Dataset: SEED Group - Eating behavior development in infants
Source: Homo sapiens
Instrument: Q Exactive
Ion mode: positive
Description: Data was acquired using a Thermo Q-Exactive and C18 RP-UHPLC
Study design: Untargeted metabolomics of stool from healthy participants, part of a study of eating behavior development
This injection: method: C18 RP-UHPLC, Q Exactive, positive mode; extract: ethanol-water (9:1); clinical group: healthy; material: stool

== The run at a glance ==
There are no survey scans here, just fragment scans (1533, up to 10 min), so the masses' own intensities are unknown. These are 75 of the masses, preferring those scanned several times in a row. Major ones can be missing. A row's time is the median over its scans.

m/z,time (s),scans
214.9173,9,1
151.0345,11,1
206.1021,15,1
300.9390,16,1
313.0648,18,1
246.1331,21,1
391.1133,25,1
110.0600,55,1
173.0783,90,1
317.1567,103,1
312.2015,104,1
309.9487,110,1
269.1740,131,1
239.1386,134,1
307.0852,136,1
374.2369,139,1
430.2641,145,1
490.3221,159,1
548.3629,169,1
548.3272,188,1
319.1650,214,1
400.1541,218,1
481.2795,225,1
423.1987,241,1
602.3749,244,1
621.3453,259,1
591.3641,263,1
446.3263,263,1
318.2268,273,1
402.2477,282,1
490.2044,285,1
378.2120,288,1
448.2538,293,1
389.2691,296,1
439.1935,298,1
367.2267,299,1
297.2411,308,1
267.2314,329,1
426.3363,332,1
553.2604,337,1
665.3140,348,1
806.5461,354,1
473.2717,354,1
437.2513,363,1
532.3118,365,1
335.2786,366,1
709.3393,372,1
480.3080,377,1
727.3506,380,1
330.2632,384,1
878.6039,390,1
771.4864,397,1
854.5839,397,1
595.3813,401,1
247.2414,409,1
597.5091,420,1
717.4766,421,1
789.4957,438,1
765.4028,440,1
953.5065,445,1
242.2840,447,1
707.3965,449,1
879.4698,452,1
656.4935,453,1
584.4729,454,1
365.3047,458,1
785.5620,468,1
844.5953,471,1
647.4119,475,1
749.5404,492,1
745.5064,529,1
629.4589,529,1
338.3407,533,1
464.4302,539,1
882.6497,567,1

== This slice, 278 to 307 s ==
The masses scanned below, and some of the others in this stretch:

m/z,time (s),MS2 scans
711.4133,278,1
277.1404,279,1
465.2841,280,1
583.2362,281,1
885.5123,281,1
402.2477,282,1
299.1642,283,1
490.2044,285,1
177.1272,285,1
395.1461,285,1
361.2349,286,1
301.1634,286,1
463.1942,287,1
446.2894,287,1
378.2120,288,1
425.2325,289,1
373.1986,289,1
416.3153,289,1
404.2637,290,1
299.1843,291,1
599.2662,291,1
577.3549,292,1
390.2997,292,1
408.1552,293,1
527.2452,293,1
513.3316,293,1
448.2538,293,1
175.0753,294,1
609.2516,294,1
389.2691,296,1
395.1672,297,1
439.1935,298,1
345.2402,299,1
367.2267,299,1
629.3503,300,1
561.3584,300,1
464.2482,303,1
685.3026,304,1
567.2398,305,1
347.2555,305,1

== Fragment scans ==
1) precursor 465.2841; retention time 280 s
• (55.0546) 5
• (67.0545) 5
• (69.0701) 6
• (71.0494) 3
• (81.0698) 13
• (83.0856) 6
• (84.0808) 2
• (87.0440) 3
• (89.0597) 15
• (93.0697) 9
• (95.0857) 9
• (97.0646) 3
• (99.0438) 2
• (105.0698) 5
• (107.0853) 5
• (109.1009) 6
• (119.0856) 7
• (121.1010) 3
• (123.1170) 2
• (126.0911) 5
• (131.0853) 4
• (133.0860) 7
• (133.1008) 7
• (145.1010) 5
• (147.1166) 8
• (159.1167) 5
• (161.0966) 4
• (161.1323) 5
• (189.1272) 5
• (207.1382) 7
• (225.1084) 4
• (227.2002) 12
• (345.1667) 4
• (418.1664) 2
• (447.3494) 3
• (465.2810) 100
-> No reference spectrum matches. No confident formula. Fragments with one fitting formula: 161.1323 C12H17+, 159.1167 C12H15+, 147.1166 C11H15+, 145.1010 C11H13+, 131.0853 C10H11+, 123.1170 C9H15+, 121.1010 C9H13+, 119.0856 C9H11+, 109.1009 C8H13+, 107.0853 C8H11+, 105.0698 C8H9+, 95.0857 C7H11+, 93.0697 C7H9+, 89.0597 C4H9O2+, 87.0440 C4H7O2+, 84.0808 C5H10N+, 83.0856 C6H11+, 81.0698 C6H9+, 71.0494 C4H7O+, 69.0701 C5H9+, 67.0545 C5H7+, 55.0546 C4H7+. Often a marker: 89.0597 (polyethylene glycol unit), 84.0808 (lysine or pipecolate immonium); isomers are possible.

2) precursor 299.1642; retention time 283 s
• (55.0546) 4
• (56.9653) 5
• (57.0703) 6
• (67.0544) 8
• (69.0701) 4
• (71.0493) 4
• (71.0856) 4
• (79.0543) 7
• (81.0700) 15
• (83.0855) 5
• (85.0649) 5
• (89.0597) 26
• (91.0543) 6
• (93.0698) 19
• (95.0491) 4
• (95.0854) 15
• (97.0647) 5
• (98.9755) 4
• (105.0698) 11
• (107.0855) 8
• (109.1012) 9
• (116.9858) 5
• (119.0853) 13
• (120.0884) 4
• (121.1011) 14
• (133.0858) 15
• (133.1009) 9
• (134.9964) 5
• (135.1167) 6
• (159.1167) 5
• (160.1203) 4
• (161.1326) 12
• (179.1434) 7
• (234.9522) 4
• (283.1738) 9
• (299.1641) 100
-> Ion formula probably C19H23O3+.
Fragment ions: 55.0546 = C4H7+ | 57.0703 = C4H9+ | 67.0544 = C5H7+ | 69.0701 = C5H9+ | 71.0493 = C4H7O+ | 71.0856 = C5H11+ | 79.0543 = C6H7+ | 81.0700 = C6H9+ | 83.0855 = C6H11+ | 85.0649 = C5H9O+ | 91.0543 = C7H7+ | 93.0698 = C7H9+ | 95.0491 = C6H7O+ | 95.0854 = C7H11+ | 97.0647 = C6H9O+ | 105.0698 = C8H9+ (loss of C11H14O3) | 107.0855 = C8H11+ (loss of C11H12O3) | 109.1012 = C8H13+ (loss of C11H10O3) | 119.0853 = C9H11+ (loss of C10H12O3) | 121.1011 = C9H13+ (loss of C10H10O3) | 135.1167 = C10H15+ (loss of C9H8O3) | 159.1167 = C12H15+ (loss of C7H8O3) | 161.1326 = C12H17+ (loss of C7H6O3) | 179.1434 = C12H19O+ (loss of C7H4O2) | 299.1641 = C19H23O3+ (precursor)

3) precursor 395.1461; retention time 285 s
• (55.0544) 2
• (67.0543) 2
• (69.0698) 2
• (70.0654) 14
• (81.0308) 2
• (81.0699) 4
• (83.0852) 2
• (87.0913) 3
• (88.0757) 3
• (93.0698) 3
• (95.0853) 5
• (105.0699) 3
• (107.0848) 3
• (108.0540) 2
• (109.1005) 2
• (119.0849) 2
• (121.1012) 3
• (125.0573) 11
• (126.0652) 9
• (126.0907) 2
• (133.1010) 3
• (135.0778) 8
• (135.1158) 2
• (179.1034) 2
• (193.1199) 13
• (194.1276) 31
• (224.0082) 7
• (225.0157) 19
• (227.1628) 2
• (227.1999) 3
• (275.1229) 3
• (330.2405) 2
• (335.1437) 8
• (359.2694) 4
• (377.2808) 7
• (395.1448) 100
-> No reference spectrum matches. No confident formula. Fragments with one fitting formula: 135.1158 C10H15+, 126.0652 C5H8N3O+, 121.1012 C9H13+, 119.0849 C9H11+, 109.1005 C8H13+, 107.0848 C8H11+, 105.0699 C8H9+, 95.0853 C7H11+, 93.0698 C7H9+, 88.0757 C4H10NO+, 87.0913 C4H11N2+, 83.0852 C6H11+, 81.0699 C6H9+, 70.0654 C4H8N+, 69.0698 C5H9+, 67.0543 C5H7+, 55.0544 C4H7+. Often a marker: 70.0654 (proline immonium); isomers are possible.

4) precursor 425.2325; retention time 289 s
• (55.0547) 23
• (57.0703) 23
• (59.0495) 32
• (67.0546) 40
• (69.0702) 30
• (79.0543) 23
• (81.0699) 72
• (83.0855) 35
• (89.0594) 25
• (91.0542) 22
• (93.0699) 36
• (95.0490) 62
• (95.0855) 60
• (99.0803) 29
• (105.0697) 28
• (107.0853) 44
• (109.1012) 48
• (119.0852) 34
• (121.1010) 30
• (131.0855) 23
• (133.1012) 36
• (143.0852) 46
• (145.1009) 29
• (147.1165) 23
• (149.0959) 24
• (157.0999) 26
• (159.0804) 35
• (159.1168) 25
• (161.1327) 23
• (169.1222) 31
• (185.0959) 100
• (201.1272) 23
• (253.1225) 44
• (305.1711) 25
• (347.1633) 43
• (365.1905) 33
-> Ion formula probably C26H33O5+.
Fragment ions: 55.0547 = C4H7+ | 57.0703 = C4H9+ | 59.0495 = C3H7O+ | 67.0546 = C5H7+ | 69.0702 = C5H9+ | 79.0543 = C6H7+ | 81.0699 = C6H9+ | 83.0855 = C6H11+ | 91.0542 = C7H7+ | 93.0699 = C7H9+ | 95.0490 = C6H7O+ | 95.0855 = C7H11+ | 99.0803 = C6H11O+ | 105.0697 = C8H9+ | 107.0853 = C8H11+ | 109.1012 = C8H13+ | 119.0852 = C9H11+ | 121.1010 = C9H13+ | 131.0855 = C10H11+ | 143.0852 = C11H11+ | 145.1009 = C11H13+ | 147.1165 = C11H15+ | 149.0959 = C10H13O+ | 159.0804 = C11H11O+ | 159.1168 = C12H15+ | 161.1327 = C12H17+ | 169.1222 = C10H17O2+ | 185.0959 = C13H13O+ | 201.1272 = C14H17O+ | 253.1225 = C17H17O2+ (loss of C9H16O3) | 347.1633 = C23H23O3+

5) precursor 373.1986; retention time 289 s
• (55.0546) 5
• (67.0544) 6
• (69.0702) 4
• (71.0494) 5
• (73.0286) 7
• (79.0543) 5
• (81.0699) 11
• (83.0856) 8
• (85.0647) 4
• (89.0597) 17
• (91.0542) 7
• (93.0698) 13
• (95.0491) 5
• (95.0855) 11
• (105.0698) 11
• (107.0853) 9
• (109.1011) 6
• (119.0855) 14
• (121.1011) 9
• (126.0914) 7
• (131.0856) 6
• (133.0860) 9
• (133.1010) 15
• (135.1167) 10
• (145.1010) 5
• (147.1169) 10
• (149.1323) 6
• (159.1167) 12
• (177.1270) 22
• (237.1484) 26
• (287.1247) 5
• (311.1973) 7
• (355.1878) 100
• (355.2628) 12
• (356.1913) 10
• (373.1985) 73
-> Ion formula probably C20H30NaO5+.
Fragment ions: 55.0546 = C4H7+ | 67.0544 = C5H7+ | 69.0702 = C5H9+ | 71.0494 = C4H7O+ | 73.0286 = C3H5O2+ | 79.0543 = C6H7+ | 81.0699 = C6H9+ | 83.0856 = C6H11+ | 91.0542 = C7H7+ | 93.0698 = C7H9+ | 95.0491 = C6H7O+ | 95.0855 = C7H11+ | 105.0698 = C8H9+ | 107.0853 = C8H11+ | 109.1011 = C8H13+ | 119.0855 = C9H11+ | 121.1011 = C9H13+ | 131.0856 = C10H11+ | 135.1167 = C10H15+ | 145.1010 = C11H13+ | 147.1169 = C11H15+ | 149.1323 = C11H17+ | 159.1167 = C12H15+ | 177.1270 = C12H17O+ (loss of C8H13NaO4) | 237.1484 = C14H21O3+ (loss of C6H9NaO2) | 287.1247 = C15H20NaO4+ (loss of C5H10O) | 311.1973 = C19H28NaO2+ (loss of CH2O3) | 355.1878 = C20H28NaO4+ (loss of H2O) | 373.1985 = C20H30NaO5+ (precursor)

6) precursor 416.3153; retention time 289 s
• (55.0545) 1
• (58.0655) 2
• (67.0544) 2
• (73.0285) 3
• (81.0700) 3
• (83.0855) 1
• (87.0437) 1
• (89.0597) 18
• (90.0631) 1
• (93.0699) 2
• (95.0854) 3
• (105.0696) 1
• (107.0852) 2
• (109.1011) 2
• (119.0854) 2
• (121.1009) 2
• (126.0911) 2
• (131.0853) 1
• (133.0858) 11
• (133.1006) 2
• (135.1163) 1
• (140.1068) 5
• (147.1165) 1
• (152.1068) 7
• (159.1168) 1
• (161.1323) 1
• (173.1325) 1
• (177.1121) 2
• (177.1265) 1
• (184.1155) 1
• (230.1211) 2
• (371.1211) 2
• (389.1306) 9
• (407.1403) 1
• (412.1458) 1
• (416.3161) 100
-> Ion formula probably C26H42NO3+.
Fragment ions: 55.0545 = C4H7+ | 58.0655 = C3H8N+ | 67.0544 = C5H7+ | 73.0285 = C3H5O2+ | 81.0700 = C6H9+ | 83.0855 = C6H11+ | 87.0437 = C4H7O2+ | 93.0699 = C7H9+ | 95.0854 = C7H11+ | 105.0696 = C8H9+ | 107.0852 = C8H11+ | 109.1011 = C8H13+ | 119.0854 = C9H11+ | 121.1009 = C9H13+ | 126.0911 = C7H12NO+ | 131.0853 = C10H11+ | 135.1163 = C10H15+ | 140.1068 = C8H14NO+ | 147.1165 = C11H15+ | 152.1068 = C9H14NO+ | 159.1168 = C12H15+ | 161.1323 = C12H17+ | 173.1325 = C13H17+ | 416.3161 = C26H42NO3+ (precursor)

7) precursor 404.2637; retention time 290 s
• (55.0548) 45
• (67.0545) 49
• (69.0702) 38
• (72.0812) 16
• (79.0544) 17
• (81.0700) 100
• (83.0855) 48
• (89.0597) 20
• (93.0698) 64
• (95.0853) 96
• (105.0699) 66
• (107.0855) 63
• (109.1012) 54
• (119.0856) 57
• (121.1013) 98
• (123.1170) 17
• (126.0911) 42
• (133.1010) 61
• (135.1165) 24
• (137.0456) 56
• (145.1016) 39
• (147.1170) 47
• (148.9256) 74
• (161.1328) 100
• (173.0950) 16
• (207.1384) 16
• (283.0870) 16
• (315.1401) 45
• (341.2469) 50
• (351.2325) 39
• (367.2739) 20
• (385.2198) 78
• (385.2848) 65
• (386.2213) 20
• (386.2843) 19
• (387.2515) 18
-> Ion formula probably C20H38NO7+.
Fragment ions: 55.0548 = C4H7+ | 67.0545 = C5H7+ | 69.0702 = C5H9+ | 79.0544 = C6H7+ | 81.0700 = C6H9+ | 83.0855 = C6H11+ | 89.0597 = C4H9O2+ | 93.0698 = C7H9+ | 95.0853 = C7H11+ | 105.0699 = C8H9+ | 107.0855 = C8H11+ | 109.1012 = C8H13+ | 119.0856 = C9H11+ | 121.1013 = C9H13+ | 123.1170 = C9H15+ | 135.1165 = C10H15+ | 145.1016 = C11H13+ | 147.1170 = C11H15+ | 161.1328 = C12H17+ | 173.0950 = C12H13O+ | 207.1384 = C13H19O2+

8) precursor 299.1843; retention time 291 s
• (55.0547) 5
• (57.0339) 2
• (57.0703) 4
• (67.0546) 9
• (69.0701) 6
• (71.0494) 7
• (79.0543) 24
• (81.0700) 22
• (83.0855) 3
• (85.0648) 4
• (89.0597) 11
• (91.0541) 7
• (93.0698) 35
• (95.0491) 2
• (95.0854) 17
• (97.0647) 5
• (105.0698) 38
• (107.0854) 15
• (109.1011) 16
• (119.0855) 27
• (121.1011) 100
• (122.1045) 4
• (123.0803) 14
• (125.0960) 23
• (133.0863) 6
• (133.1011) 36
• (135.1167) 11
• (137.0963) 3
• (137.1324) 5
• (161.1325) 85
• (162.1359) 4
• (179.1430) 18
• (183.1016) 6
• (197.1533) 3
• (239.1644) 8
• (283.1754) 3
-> C16H27O5+; most likely C16H26O5 as [M+H]+. No structure assigned.
Fragment ions: 55.0547 = C4H7+ | 67.0546 = C5H7+ | 69.0701 = C5H9+ | 71.0494 = C4H7O+ | 79.0543 = C6H7+ | 81.0700 = C6H9+ | 85.0648 = C5H9O+ | 89.0597 = C4H9O2+ | 91.0541 = C7H7+ | 93.0698 = C7H9+ | 95.0854 = C7H11+ | 97.0647 = C6H9O+ | 105.0698 = C8H9+ (loss of C8H18O5) | 107.0854 = C8H11+ (loss of C8H16O5) | 109.1011 = C8H13+ (loss of C8H14O5) | 119.0855 = C9H11+ (loss of C7H16O5) | 121.1011 = C9H13+ (loss of C7H14O5) | 123.0803 = C8H11O+ (loss of C8H16O4) | 125.0960 = C8H13O+ (loss of C8H14O4) | 135.1167 = C10H15+ (loss of C6H12O5) | 137.1324 = C10H17+ (loss of C6H10O5) | 161.1325 = C12H17+ (loss of C4H10O5) | 179.1430 = C12H19O+ (loss of C4H8O4) | 183.1016 = C10H15O3+ (loss of C6H12O2) | 239.1644 = C14H23O3+ (loss of C2H4O2)

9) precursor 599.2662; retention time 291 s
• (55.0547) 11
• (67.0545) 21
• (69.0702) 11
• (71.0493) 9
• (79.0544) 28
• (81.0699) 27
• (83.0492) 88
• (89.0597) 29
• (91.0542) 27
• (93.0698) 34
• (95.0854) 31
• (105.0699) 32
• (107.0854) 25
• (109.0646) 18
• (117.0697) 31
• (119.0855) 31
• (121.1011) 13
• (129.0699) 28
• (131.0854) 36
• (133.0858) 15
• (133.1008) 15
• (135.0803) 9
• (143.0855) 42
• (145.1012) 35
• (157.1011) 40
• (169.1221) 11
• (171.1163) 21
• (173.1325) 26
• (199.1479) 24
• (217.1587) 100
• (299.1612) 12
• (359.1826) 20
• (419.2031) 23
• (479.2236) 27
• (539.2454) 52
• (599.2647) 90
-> Ion formula probably C27H44NaO13+. Another ion of the same compound would help confirm this.
Fragment ions: 55.0547 = C4H7+ | 67.0545 = C5H7+ | 69.0702 = C5H9+ | 71.0493 = C4H7O+ | 79.0544 = C6H7+ | 81.0699 = C6H9+ | 83.0492 = C5H7O+ | 89.0597 = C4H9O2+ | 91.0542 = C7H7+ | 93.0698 = C7H9+ | 95.0854 = C7H11+ | 105.0699 = C8H9+ | 107.0854 = C8H11+ | 109.0646 = C7H9O+ | 117.0697 = C9H9+ | 119.0855 = C9H11+ | 121.1011 = C9H13+ | 129.0699 = C10H9+ | 131.0854 = C10H11+ | 135.0803 = C9H11O+ | 143.0855 = C11H11+ | 145.1012 = C11H13+ | 157.1011 = C12H13+ | 169.1221 = C10H17O2+ | 171.1163 = C13H15+ | 173.1325 = C13H17+ | 199.1479 = C15H19+ | 217.1587 = C15H21O+ | 299.1612 = C17H24NaO3+ | 359.1826 = C19H28NaO5+ | 419.2031 = C21H32NaO7+ (loss of C6H12O6) | 479.2236 = C23H36NaO9+ (loss of C4H8O4) | 539.2454 = C25H40NaO11+ (loss of C2H4O2) | 599.2647 = C27H44NaO13+ (precursor)

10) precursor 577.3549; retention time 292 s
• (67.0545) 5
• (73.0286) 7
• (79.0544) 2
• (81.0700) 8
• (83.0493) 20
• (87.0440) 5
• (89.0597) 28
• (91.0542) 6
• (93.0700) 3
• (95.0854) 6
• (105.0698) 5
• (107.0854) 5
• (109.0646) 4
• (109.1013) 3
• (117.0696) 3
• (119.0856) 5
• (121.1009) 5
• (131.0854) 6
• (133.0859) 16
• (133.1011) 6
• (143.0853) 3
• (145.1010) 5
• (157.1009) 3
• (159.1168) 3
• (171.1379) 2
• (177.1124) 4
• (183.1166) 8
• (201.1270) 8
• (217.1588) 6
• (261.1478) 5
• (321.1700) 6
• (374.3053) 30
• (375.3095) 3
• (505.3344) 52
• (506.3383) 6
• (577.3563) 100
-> Ion formula probably C27H54NaO11+.
Fragment ions: 67.0545 = C5H7+ | 73.0286 = C3H5O2+ | 79.0544 = C6H7+ | 81.0700 = C6H9+ | 83.0493 = C5H7O+ | 87.0440 = C4H7O2+ | 89.0597 = C4H9O2+ | 91.0542 = C7H7+ | 93.0700 = C7H9+ | 95.0854 = C7H11+ | 105.0698 = C8H9+ | 107.0854 = C8H11+ | 109.0646 = C7H9O+ | 109.1013 = C8H13+ | 117.0696 = C9H9+ | 119.0856 = C9H11+ | 121.1009 = C9H13+ | 131.0854 = C10H11+ | 143.0853 = C11H11+ | 145.1010 = C11H13+ | 157.1009 = C12H13+ | 159.1168 = C12H15+ | 171.1379 = C10H19O2+ | 177.1124 = C8H17O4+ | 183.1166 = C14H15+ | 201.1270 = C14H17O+ | 217.1588 = C15H21O+ | 261.1478 = C16H21O3+ | 577.3563 = C27H54NaO11+ (precursor)
Ranked candidates for C27H54O11 [M+Na]+: CCCCCCCCOCCOCCOCCOCCOCCOCCOCCOCCOCCC(=O)O (0.43) | none of these (0.57)

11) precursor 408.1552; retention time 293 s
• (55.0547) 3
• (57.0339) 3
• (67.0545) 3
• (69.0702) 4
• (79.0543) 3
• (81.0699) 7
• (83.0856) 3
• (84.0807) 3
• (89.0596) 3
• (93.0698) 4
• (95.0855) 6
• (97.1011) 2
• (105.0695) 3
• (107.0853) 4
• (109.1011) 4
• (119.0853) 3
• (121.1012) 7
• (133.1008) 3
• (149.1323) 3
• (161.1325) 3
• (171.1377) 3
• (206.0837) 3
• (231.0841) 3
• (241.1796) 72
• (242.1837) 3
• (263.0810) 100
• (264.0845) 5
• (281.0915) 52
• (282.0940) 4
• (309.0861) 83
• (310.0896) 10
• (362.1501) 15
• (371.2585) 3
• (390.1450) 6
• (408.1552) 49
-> C22H22N3O5+; most likely C22H21N3O5 as [M+H]+. No structure assigned. A better scan would help confirm this.
Fragment ions: 81.0699 = C6H9+ | 95.0855 = C7H11+ | 107.0853 = C8H11+ | 109.1011 = C8H13+ | 121.1012 = C9H13+ | 263.0810 = C16H11N2O2+ (loss of C6H11NO3) | 281.0915 = C16H13N2O3+ (loss of C6H9NO2) | 309.0861 = C17H13N2O4+ (loss of C5H9NO) | 362.1501 = C21H20N3O3+ (loss of CH2O2) | 390.1450 = C22H20N3O4+ (loss of H2O) | 408.1552 = C22H22N3O5+ (precursor)

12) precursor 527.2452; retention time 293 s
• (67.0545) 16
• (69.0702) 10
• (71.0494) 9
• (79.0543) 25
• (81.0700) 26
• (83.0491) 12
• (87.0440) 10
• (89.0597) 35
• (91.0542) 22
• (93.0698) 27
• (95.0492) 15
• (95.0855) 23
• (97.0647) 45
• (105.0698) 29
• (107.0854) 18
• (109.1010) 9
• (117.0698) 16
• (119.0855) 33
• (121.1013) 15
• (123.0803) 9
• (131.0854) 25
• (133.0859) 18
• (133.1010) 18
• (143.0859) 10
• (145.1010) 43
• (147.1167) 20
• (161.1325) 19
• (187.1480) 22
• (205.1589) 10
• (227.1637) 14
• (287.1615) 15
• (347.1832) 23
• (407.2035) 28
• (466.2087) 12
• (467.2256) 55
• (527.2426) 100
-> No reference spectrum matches. Candidate ion formulas, none certain: C24H40NaO11+ 0.23. Mass differences fit C2H4O2 to 467.2256, C6H12O6 to 347.1832. Fragments with one fitting formula: 161.1325 C12H17+, 147.1167 C11H15+, 145.1010 C11H13+, 143.0859 C11H11+, 131.0854 C10H11+, 121.1013 C9H13+, 119.0855 C9H11+, 117.0698 C9H9+, 109.1010 C8H13+, 107.0854 C8H11+, 105.0698 C8H9+, 95.0855 C7H11+, 93.0698 C7H9+, 91.0542 C7H7+, 89.0597 C4H9O2+, 87.0440 C4H7O2+, 81.0700 C6H9+, 79.0543 C6H7+, 71.0494 C4H7O+, 69.0702 C5H9+, 67.0545 C5H7+. Often a marker: 91.0542 (benzyl or tropylium), 89.0597 (polyethylene glycol unit); isomers are possible.

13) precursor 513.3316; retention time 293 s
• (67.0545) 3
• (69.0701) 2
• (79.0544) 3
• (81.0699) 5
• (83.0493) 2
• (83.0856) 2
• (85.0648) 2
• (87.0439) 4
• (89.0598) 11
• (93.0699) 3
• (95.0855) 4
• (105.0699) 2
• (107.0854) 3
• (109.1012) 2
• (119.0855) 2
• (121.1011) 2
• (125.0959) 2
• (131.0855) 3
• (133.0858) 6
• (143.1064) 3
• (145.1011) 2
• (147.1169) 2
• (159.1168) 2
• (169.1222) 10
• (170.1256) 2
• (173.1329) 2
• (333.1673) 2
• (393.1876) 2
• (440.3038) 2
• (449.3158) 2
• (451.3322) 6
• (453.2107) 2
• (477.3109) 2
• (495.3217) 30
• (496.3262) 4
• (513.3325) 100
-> Ion formula probably C30H45N2O5+.
Fragment ions: 67.0545 = C5H7+ | 69.0701 = C5H9+ | 79.0544 = C6H7+ | 81.0699 = C6H9+ | 83.0493 = C5H7O+ | 83.0856 = C6H11+ | 85.0648 = C5H9O+ | 87.0439 = C4H7O2+ | 93.0699 = C7H9+ | 95.0855 = C7H11+ | 105.0699 = C8H9+ | 107.0854 = C8H11+ | 109.1012 = C8H13+ | 119.0855 = C9H11+ | 121.1011 = C9H13+ | 125.0959 = C8H13O+ | 131.0855 = C10H11+ | 143.1064 = C8H15O2+ | 145.1011 = C11H13+ | 147.1169 = C11H15+ | 159.1168 = C12H15+ | 169.1222 = C10H17O2+ | 173.1329 = C13H17+ | 449.3158 = C29H41N2O2+ (loss of CH2O2 + H2O) | 451.3322 = C29H43N2O2+ (loss of CH2O3) | 477.3109 = C30H41N2O3+ (loss of 2 H2O) | 495.3217 = C30H43N2O4+ (loss of H2O) | 513.3325 = C30H45N2O5+ (precursor)

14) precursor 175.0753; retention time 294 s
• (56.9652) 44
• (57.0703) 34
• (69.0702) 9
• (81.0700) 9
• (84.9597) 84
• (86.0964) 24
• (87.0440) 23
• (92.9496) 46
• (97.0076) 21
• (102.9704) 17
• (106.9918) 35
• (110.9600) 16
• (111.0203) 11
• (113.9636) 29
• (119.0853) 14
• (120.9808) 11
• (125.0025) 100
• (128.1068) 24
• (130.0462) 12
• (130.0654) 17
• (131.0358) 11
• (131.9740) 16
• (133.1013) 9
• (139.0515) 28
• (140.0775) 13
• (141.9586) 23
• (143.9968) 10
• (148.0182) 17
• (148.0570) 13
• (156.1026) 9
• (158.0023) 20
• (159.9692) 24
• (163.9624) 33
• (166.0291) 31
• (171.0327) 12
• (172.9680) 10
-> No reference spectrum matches. No confident formula. Fragments with one fitting formula: 130.0654 C9H8N+, 119.0853 C9H11+, 86.0964 C5H12N+, 81.0700 C6H9+, 69.0702 C5H9+, 57.0703 C4H9+. Often a marker: 130.0654 (indole methylene), 86.0964 (leucine or isoleucine immonium); isomers are possible.

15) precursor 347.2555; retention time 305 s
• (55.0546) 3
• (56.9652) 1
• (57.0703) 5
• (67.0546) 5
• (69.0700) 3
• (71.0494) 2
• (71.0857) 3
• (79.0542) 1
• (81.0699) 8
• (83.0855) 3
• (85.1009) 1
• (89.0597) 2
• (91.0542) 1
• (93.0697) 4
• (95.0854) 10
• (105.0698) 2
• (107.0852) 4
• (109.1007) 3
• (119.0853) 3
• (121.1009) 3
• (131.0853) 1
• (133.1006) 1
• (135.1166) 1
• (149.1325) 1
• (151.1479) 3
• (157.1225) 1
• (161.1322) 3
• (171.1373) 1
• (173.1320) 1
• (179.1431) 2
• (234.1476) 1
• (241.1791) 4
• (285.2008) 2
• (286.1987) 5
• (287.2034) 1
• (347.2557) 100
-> Ion formula probably C22H35O3+. A better scan would help confirm this.
Fragment ions: 55.0546 = C4H7+ | 57.0703 = C4H9+ | 67.0546 = C5H7+ | 69.0700 = C5H9+ | 71.0494 = C4H7O+ | 71.0857 = C5H11+ | 79.0542 = C6H7+ | 81.0699 = C6H9+ | 83.0855 = C6H11+ | 85.1009 = C6H13+ | 91.0542 = C7H7+ | 93.0697 = C7H9+ | 95.0854 = C7H11+ | 105.0698 = C8H9+ | 107.0852 = C8H11+ | 109.1007 = C8H13+ | 119.0853 = C9H11+ | 121.1009 = C9H13+ | 131.0853 = C10H11+ | 135.1166 = C10H15+ | 149.1325 = C11H17+ (loss of C11H18O3) | 151.1479 = C11H19+ (loss of C11H16O3) | 157.1225 = C9H17O2+ (loss of C13H18O) | 161.1322 = C12H17+ (loss of C10H18O3) | 171.1373 = C10H19O2+ (loss of C12H16O) | 173.1320 = C13H17+ (loss of C9H18O3) | 179.1431 = C12H19O+ (loss of C10H16O2) | 241.1791 = C14H25O3+ (loss of C8H10) | 347.2557 = C22H35O3+ (precursor)

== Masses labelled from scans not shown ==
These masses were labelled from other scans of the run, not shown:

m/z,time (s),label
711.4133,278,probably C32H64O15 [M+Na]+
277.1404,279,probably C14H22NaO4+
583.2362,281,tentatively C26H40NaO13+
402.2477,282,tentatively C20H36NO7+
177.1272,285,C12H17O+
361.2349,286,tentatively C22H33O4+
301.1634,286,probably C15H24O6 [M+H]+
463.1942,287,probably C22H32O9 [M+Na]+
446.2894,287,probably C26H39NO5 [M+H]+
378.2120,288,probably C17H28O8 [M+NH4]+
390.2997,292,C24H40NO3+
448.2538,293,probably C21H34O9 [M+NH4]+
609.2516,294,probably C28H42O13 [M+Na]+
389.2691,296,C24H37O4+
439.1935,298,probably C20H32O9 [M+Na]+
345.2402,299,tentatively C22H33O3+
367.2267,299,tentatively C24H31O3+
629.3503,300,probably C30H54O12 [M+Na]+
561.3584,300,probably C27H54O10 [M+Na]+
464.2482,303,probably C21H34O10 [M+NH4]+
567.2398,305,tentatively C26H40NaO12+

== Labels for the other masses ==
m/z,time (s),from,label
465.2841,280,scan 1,unknown
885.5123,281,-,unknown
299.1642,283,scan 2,tentatively C19H23O3+
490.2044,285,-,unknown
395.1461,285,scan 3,unknown
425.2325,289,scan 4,tentatively C26H33O5+
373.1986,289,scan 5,tentatively C20H30NaO5+
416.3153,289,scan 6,tentatively C26H42NO3+
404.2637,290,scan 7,tentatively C20H38NO7+
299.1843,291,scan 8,probably C16H26O5 [M+H]+
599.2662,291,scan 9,tentatively C27H44NaO13+
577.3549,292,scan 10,tentatively C27H54NaO11+
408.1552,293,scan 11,probably C22H21N3O5 [M+H]+
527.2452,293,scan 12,unknown
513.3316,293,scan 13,tentatively C30H45N2O5+
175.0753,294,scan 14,unknown
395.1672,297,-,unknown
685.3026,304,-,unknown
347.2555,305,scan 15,tentatively C22H35O3+